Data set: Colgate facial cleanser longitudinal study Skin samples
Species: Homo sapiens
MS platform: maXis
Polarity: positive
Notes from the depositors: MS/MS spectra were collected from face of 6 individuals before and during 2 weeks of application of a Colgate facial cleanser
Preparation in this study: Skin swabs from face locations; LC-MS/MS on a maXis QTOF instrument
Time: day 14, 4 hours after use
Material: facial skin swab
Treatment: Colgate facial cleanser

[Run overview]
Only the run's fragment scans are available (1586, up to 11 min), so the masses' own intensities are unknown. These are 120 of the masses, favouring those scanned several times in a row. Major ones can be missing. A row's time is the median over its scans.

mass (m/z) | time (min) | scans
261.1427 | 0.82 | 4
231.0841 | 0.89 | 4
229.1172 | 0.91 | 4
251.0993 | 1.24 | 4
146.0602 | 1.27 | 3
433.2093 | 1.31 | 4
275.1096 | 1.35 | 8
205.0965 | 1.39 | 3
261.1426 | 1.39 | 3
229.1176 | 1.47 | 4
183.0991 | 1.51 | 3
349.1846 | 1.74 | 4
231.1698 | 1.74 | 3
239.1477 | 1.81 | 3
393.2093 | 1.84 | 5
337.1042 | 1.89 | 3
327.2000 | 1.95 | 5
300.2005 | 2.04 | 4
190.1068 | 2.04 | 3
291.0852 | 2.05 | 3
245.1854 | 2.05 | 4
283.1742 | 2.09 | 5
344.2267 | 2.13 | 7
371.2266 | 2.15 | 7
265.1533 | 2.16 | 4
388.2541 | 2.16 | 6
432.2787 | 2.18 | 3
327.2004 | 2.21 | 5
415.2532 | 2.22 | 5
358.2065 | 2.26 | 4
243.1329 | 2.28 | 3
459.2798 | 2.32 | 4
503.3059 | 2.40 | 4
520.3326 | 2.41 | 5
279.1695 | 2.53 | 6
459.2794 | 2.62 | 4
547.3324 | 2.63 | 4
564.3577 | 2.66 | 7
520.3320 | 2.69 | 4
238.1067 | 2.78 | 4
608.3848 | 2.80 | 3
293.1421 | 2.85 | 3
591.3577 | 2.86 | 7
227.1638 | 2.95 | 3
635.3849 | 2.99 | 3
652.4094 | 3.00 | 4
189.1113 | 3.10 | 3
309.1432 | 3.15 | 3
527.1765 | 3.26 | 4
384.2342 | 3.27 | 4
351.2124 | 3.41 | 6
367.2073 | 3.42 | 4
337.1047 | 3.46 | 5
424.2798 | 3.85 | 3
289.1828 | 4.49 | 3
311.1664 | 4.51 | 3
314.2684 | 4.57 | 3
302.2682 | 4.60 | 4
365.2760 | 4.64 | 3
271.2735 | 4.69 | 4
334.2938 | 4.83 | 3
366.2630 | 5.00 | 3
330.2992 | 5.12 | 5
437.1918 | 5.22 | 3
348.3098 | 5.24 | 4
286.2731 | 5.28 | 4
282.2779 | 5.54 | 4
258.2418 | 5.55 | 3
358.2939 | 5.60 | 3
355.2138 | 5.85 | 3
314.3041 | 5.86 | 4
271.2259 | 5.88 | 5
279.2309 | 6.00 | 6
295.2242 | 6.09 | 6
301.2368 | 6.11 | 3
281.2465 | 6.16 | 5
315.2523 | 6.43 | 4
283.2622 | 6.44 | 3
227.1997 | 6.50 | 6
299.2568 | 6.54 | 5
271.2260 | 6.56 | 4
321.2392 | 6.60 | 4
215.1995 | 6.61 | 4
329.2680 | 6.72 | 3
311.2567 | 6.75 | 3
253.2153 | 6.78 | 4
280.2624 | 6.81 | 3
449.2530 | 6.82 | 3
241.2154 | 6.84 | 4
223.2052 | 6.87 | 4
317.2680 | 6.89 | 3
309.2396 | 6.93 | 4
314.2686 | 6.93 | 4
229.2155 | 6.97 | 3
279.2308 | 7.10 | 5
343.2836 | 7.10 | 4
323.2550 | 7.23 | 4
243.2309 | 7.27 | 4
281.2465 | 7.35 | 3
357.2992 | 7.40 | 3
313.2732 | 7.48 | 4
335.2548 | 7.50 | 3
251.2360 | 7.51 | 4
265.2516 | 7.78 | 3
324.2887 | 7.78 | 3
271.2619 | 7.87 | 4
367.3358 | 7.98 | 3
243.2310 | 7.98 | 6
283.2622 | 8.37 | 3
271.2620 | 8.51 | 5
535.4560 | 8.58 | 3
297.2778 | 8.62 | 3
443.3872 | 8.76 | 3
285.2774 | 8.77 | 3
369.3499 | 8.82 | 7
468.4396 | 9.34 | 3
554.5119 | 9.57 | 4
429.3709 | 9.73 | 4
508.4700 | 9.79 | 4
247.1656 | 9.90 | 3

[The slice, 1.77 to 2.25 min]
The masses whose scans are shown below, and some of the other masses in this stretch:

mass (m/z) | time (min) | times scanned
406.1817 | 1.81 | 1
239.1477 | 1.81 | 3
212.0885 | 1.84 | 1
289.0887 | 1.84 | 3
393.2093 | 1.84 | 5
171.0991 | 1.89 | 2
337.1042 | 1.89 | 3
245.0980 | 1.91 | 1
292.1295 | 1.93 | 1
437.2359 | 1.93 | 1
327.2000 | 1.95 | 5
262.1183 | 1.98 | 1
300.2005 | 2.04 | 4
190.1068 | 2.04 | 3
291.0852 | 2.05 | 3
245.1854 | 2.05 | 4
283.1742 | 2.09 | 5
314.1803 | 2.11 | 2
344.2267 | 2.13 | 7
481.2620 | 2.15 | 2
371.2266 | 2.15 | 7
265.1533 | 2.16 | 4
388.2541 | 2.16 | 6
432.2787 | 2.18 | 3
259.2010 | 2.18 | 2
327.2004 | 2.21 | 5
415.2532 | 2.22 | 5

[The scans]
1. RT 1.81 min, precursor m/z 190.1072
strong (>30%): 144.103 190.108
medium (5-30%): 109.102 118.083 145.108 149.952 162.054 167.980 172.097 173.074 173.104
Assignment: Ion formula C8H16NO4+; adduct and structure open. A better scan would help confirm this.

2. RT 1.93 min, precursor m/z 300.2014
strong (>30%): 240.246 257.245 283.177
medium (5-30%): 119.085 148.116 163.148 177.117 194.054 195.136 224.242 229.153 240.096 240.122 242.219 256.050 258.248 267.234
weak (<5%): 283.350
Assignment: Ion formula C12H30NO7+; adduct and structure open. A better scan would help confirm this. Some main peaks are unassigned, so the spectrum may be mixed.

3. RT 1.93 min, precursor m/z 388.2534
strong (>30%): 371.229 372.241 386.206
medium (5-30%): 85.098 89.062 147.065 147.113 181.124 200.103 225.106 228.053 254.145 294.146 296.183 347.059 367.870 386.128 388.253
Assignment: Ion formula C16H38NO9+; adduct and structure open. A better scan would help confirm this.

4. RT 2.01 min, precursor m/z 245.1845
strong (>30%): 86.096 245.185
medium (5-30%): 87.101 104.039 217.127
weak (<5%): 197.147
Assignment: Tentatively Leucylleucine, CC(C)CC(N)C(=O)NC(CC(C)C)C(=O)O or a related isomer (C12H24N2O3, [M+H]+). Class: Carboxylic acids and derivatives.
Assigned peaks: 86.096 C5H12N+ (loss of C7H13NO3); 245.185 C12H25N2O3+ precursor
Candidates for C12H24N2O3 [M+H]+, with the chance of each: Leucylleucine, CC(C)CC(N)C(=O)NC(CC(C)C)C(=O)O 37%; not listed 63%

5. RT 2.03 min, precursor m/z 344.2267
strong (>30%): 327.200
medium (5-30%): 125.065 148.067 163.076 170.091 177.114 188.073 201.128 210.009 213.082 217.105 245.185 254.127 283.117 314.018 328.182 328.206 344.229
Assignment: Ion formula probably C14H34NO8+. A better scan would help confirm this.
Assigned peaks: 163.076 C10H11O2+; 327.200 C14H31O8+ (loss of NH3); 344.229 C14H34NO8+ precursor

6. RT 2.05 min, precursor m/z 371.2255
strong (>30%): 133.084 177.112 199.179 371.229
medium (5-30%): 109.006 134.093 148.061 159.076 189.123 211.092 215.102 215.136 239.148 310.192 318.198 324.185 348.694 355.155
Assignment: Ion formula C16H35O9+; adduct and structure open. A better scan would help confirm this. Some main peaks are unassigned, so the spectrum may be mixed.

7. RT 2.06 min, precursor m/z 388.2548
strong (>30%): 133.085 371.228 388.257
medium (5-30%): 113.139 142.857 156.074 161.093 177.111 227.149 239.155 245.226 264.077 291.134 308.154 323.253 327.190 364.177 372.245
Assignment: Ion formula probably C20H35N3NaO3+. A better scan would help confirm this.
Assigned peaks: 156.074 C4H11N3NaO2+; 245.226 C18H29+ (loss of C2H6N3NaO3); 327.190 C19H28NaO3+ (loss of CH7N3); 371.228 C20H32N2NaO3+ (loss of NH3); 388.257 C20H35N3NaO3+ precursor
Candidates for C20H35N3O3 [M+Na]+, with the chance of each: CCOC(=O)N1CCCC(N2CCC(C(=O)NC3(C)CCC3)CC2)CC1 12%; C14:0 N-Acyl Histidine, CCCCCCCCCCCCCC(=O)NC(Cc1cnc[nH]1)C(=O)O 4%; not listed 84%

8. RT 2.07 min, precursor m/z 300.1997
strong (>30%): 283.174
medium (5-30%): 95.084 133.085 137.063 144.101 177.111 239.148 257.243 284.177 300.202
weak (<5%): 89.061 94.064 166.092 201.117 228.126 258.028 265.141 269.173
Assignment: Ion formula probably C12H30NO7+. Another ion of the same compound would help confirm this.
Assigned peaks: 89.061 C4H9O2+; 95.084 C7H11+; 133.085 C6H13O3+; 239.148 C10H23O6+ (loss of C2H7NO); 283.174 C12H27O7+ (loss of NH3); 300.202 C12H30NO7+ precursor

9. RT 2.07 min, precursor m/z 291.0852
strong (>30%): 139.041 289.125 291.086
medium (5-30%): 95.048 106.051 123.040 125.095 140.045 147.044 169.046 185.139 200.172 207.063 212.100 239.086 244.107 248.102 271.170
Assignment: C15H15O6+; most likely C15H14O6 as [M+H]+. No structure assigned. Some main peaks are unassigned, so the spectrum may be mixed.

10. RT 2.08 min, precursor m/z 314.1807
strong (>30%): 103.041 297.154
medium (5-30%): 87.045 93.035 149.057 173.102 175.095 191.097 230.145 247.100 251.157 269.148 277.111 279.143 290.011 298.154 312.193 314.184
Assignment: Ion formula C12H28NO8+; adduct and structure open. A better scan would help confirm this.
Assigned peaks: 87.045 C4H7O2+; 279.143 C12H23O7+ (loss of H2O + NH3); 297.154 C12H25O8+ (loss of NH3)

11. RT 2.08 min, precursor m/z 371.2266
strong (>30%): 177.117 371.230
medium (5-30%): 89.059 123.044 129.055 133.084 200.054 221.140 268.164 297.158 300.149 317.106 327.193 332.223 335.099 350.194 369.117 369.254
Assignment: Fragments with one fitting formula: 89.059 C4H9O2+. Often a marker: 89.059 (polyethylene glycol unit); isomers are possible.

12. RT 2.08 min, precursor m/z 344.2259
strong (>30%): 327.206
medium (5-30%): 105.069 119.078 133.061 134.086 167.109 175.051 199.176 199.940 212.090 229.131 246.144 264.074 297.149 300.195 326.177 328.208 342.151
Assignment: Ion formula C14H34NO8+; adduct and structure open. A better scan would help confirm this. Some main peaks are unassigned, so the spectrum may be mixed.

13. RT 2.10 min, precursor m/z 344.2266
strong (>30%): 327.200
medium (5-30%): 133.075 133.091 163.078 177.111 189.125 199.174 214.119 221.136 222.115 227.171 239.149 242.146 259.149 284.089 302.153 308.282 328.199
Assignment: [M+NH4]+ of C14H30O8; best candidate, uncertain: heptaethylene glycol, OCCOCCOCCOCCOCCOCCOCCO. A better scan would help confirm this.
Assigned peaks: 177.111 C8H17O4+; 189.125 C13H17O+; 239.149 C10H23O6+ (loss of C4H11NO2); 327.200 C14H31O8+ (loss of NH3)
Candidates for C14H30O8 [M+NH4]+, with the chance of each: heptaethylene glycol, OCCOCCOCCOCCOCCOCCOCCO 55%; not listed 45%

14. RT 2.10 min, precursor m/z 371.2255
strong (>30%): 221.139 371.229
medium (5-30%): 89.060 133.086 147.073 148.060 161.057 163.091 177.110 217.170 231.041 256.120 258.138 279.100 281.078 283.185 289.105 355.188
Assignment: Ion formula C16H35O9+; adduct and structure open. A better scan would help confirm this.

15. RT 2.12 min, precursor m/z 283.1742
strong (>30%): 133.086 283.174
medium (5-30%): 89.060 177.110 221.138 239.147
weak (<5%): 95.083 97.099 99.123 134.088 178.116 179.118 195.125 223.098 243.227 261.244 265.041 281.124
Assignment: [M+H]+ of C12H26O7; best candidate, uncertain: Hexaethylene glycol, OCCOCCOCCOCCOCCOCCO. A better scan would help confirm this.
Assigned peaks: 89.060 C4H9O2+ (loss of C8H18O5); 133.086 C6H13O3+ (loss of C6H14O4); 177.110 C8H17O4+ (loss of C4H10O3); 221.138 C10H21O5+ (loss of C2H6O2); 239.147 C10H23O6+ (loss of C2H4O); 283.174 C12H27O7+ precursor
Candidates for C12H26O7 [M+H]+, with the chance of each: Hexaethylene glycol, OCCOCCOCCOCCOCCOCCO 53%; not listed 47%

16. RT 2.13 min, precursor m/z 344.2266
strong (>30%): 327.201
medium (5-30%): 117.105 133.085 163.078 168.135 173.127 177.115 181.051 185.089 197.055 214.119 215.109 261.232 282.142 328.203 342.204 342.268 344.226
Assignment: [M+NH4]+ of C14H30O8; best candidate, uncertain: heptaethylene glycol, OCCOCCOCCOCCOCCOCCOCCO. A better scan would help confirm this.
Assigned peaks: 133.085 C6H13O3+; 327.201 C14H31O8+ (loss of NH3); 344.226 C14H34NO8+ precursor
Candidates for C14H30O8 [M+NH4]+, with the chance of each: heptaethylene glycol, OCCOCCOCCOCCOCCOCCOCCO 56%; not listed 44%

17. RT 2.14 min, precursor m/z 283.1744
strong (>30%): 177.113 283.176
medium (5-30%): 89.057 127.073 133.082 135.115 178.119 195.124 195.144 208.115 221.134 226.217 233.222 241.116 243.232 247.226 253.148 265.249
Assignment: Ion formula probably C12H27O7+.

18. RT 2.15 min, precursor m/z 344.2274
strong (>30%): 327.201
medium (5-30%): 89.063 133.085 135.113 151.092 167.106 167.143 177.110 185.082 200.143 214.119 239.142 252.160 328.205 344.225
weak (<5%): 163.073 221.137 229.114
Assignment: [M+NH4]+ of C14H30O8; best candidate, uncertain: heptaethylene glycol, OCCOCCOCCOCCOCCOCCOCCO. A better scan would help confirm this.
Assigned peaks: 133.085 C6H13O3+; 167.106 C10H15O2+; 167.143 C11H19O+; 327.201 C14H31O8+ (loss of NH3); 344.225 C14H34NO8+ precursor
Candidates for C14H30O8 [M+NH4]+, with the chance of each: heptaethylene glycol, OCCOCCOCCOCCOCCOCCOCCO 55%; not listed 45%

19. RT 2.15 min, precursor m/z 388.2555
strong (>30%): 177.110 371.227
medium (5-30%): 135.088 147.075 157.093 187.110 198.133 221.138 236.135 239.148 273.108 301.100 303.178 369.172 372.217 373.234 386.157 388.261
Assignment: Ion formula probably C20H35N3NaO3+. A better scan would help confirm this.
Assigned peaks: 135.088 C6H12N2Na+; 147.075 C5H11N2O3+; 157.093 C5H14N2NaO2+; 236.135 C10H19N3NaO2+ (loss of C10H16O); 371.227 C20H32N2NaO3+ (loss of NH3)
Candidates for C20H35N3O3 [M+Na]+, with the chance of each: CCOC(=O)N1CCCC(N2CCC(C(=O)NC3(C)CCC3)CC2)CC1 12%; C14:0 N-Acyl Histidine, CCCCCCCCCCCCCC(=O)NC(Cc1cnc[nH]1)C(=O)O 4%; not listed 84%

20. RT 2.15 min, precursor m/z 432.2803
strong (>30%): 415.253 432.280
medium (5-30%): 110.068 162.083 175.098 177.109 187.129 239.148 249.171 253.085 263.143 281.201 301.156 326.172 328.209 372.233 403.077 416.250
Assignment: Ion formula probably C18H42NO10+. A better scan would help confirm this.

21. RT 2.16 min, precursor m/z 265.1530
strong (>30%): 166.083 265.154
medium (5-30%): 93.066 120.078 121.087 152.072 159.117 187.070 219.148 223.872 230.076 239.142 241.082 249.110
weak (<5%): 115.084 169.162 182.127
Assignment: Ion formula probably C14H21N2O3+. A better scan would help confirm this.

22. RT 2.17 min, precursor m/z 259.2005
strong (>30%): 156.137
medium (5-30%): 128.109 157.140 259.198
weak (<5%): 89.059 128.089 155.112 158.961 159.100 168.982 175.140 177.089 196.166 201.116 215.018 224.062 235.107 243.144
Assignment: C13H27N2O3+; most likely C13H26N2O3 as [M+H]+. No structure assigned. A better scan would help confirm this.
Assigned peaks: 156.137 C9H18NO+ (loss of C4H9NO2); 259.198 C13H27N2O3+ precursor

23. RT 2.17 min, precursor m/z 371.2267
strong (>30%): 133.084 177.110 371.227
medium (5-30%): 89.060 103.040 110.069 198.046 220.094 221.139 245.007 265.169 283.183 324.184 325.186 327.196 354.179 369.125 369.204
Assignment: Ion formula C16H35O9+; adduct and structure open.

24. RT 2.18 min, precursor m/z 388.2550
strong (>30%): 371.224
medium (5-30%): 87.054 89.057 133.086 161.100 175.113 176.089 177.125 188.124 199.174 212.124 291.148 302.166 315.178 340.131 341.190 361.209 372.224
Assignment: Ion formula probably C20H35N3NaO3+. A better scan would help confirm this.

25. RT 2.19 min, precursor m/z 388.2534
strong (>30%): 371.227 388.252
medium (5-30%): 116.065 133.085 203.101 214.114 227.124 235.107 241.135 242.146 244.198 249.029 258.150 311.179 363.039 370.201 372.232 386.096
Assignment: Precursor loses NH3 to 371.227.

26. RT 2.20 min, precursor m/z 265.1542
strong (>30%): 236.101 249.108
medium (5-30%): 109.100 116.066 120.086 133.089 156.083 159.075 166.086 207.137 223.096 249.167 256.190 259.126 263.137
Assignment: Ion formula probably C14H21N2O3+. A better scan would help confirm this.

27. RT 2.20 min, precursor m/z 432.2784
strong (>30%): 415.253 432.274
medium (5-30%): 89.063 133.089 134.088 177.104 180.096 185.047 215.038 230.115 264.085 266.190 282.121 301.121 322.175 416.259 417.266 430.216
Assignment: Precursor loses NH3 to 415.253.

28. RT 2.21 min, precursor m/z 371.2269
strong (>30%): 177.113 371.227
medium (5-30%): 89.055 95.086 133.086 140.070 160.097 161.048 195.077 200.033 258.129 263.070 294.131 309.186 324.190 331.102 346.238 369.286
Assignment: Ion formula C16H35O9+; adduct and structure open. A better scan would help confirm this.

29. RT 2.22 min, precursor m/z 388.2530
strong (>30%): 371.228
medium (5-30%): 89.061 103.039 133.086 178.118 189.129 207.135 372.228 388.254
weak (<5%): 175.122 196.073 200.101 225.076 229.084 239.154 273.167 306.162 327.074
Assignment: Ion formula probably C20H35N3NaO3+. A better scan would help confirm this.
Assigned peaks: 103.039 C4H7O3+; 175.122 C11H15N2+; 178.118 C6H16N3O3+; 207.135 C11H20NaO2+ (loss of C9H15N3O); 229.084 C12H14NaO3+ (loss of C8H21N3); 371.228 C20H32N2NaO3+ (loss of NH3); 388.254 C20H35N3NaO3+ precursor
Candidates for C20H35N3O3 [M+Na]+, with the chance of each: CCOC(=O)N1CCCC(N2CCC(C(=O)NC3(C)CCC3)CC2)CC1 10%; C14:0 N-Acyl Histidine, CCCCCCCCCCCCCC(=O)NC(Cc1cnc[nH]1)C(=O)O 4%; not listed 86%

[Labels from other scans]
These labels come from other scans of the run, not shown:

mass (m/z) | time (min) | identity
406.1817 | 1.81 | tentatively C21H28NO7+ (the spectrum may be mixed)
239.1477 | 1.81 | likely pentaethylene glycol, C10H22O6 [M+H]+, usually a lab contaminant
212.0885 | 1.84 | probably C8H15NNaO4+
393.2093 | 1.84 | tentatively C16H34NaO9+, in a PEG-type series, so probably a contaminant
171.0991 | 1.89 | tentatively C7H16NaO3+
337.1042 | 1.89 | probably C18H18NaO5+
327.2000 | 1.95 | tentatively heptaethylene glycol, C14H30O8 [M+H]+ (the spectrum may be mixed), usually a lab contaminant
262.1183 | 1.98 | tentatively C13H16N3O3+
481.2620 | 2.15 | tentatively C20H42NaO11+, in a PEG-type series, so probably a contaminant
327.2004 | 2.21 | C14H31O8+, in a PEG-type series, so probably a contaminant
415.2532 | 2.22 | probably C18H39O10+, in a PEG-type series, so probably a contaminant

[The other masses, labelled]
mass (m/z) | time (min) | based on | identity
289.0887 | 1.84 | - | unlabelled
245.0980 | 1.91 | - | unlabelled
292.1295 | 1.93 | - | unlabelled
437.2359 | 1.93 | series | probably a PEG-type polymer or detergent, in a series with steps of C2H4O
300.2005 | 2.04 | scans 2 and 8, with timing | probably [M+NH4]+ of the molecule that gives 283.1742 (tentatively Hexaethylene glycol), usually a lab contaminant
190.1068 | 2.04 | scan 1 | probably C8H16NO4+
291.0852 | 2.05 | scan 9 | probably C15H14O6 [M+H]+ (the spectrum may be mixed)
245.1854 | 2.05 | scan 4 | tentatively Leucylleucine or an isomer, C12H24N2O3 [M+H]+
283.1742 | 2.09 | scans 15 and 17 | tentatively Hexaethylene glycol, C12H26O7 [M+H]+, usually a lab contaminant
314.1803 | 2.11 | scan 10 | probably C12H28NO8+
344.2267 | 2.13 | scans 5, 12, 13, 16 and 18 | tentatively heptaethylene glycol, C14H30O8 [M+NH4]+, usually a lab contaminant
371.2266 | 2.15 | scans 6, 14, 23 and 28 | probably C16H35O9+ (the spectrum may be mixed), in a PEG-type series, so probably a contaminant
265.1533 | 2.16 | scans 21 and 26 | tentatively C14H21N2O3+
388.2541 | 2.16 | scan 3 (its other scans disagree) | probably C16H38NO9+
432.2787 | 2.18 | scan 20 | tentatively C18H42NO10+
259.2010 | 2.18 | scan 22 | probably C13H26N2O3 [M+H]+

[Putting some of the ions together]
- At 2.09 min, 2 masses probably come from one molecule, tentatively Hexaethylene glycol (C12H26O7), usually a lab contaminant: 283.1742 [M+H]+ and 300.2005 [M+NH4]+.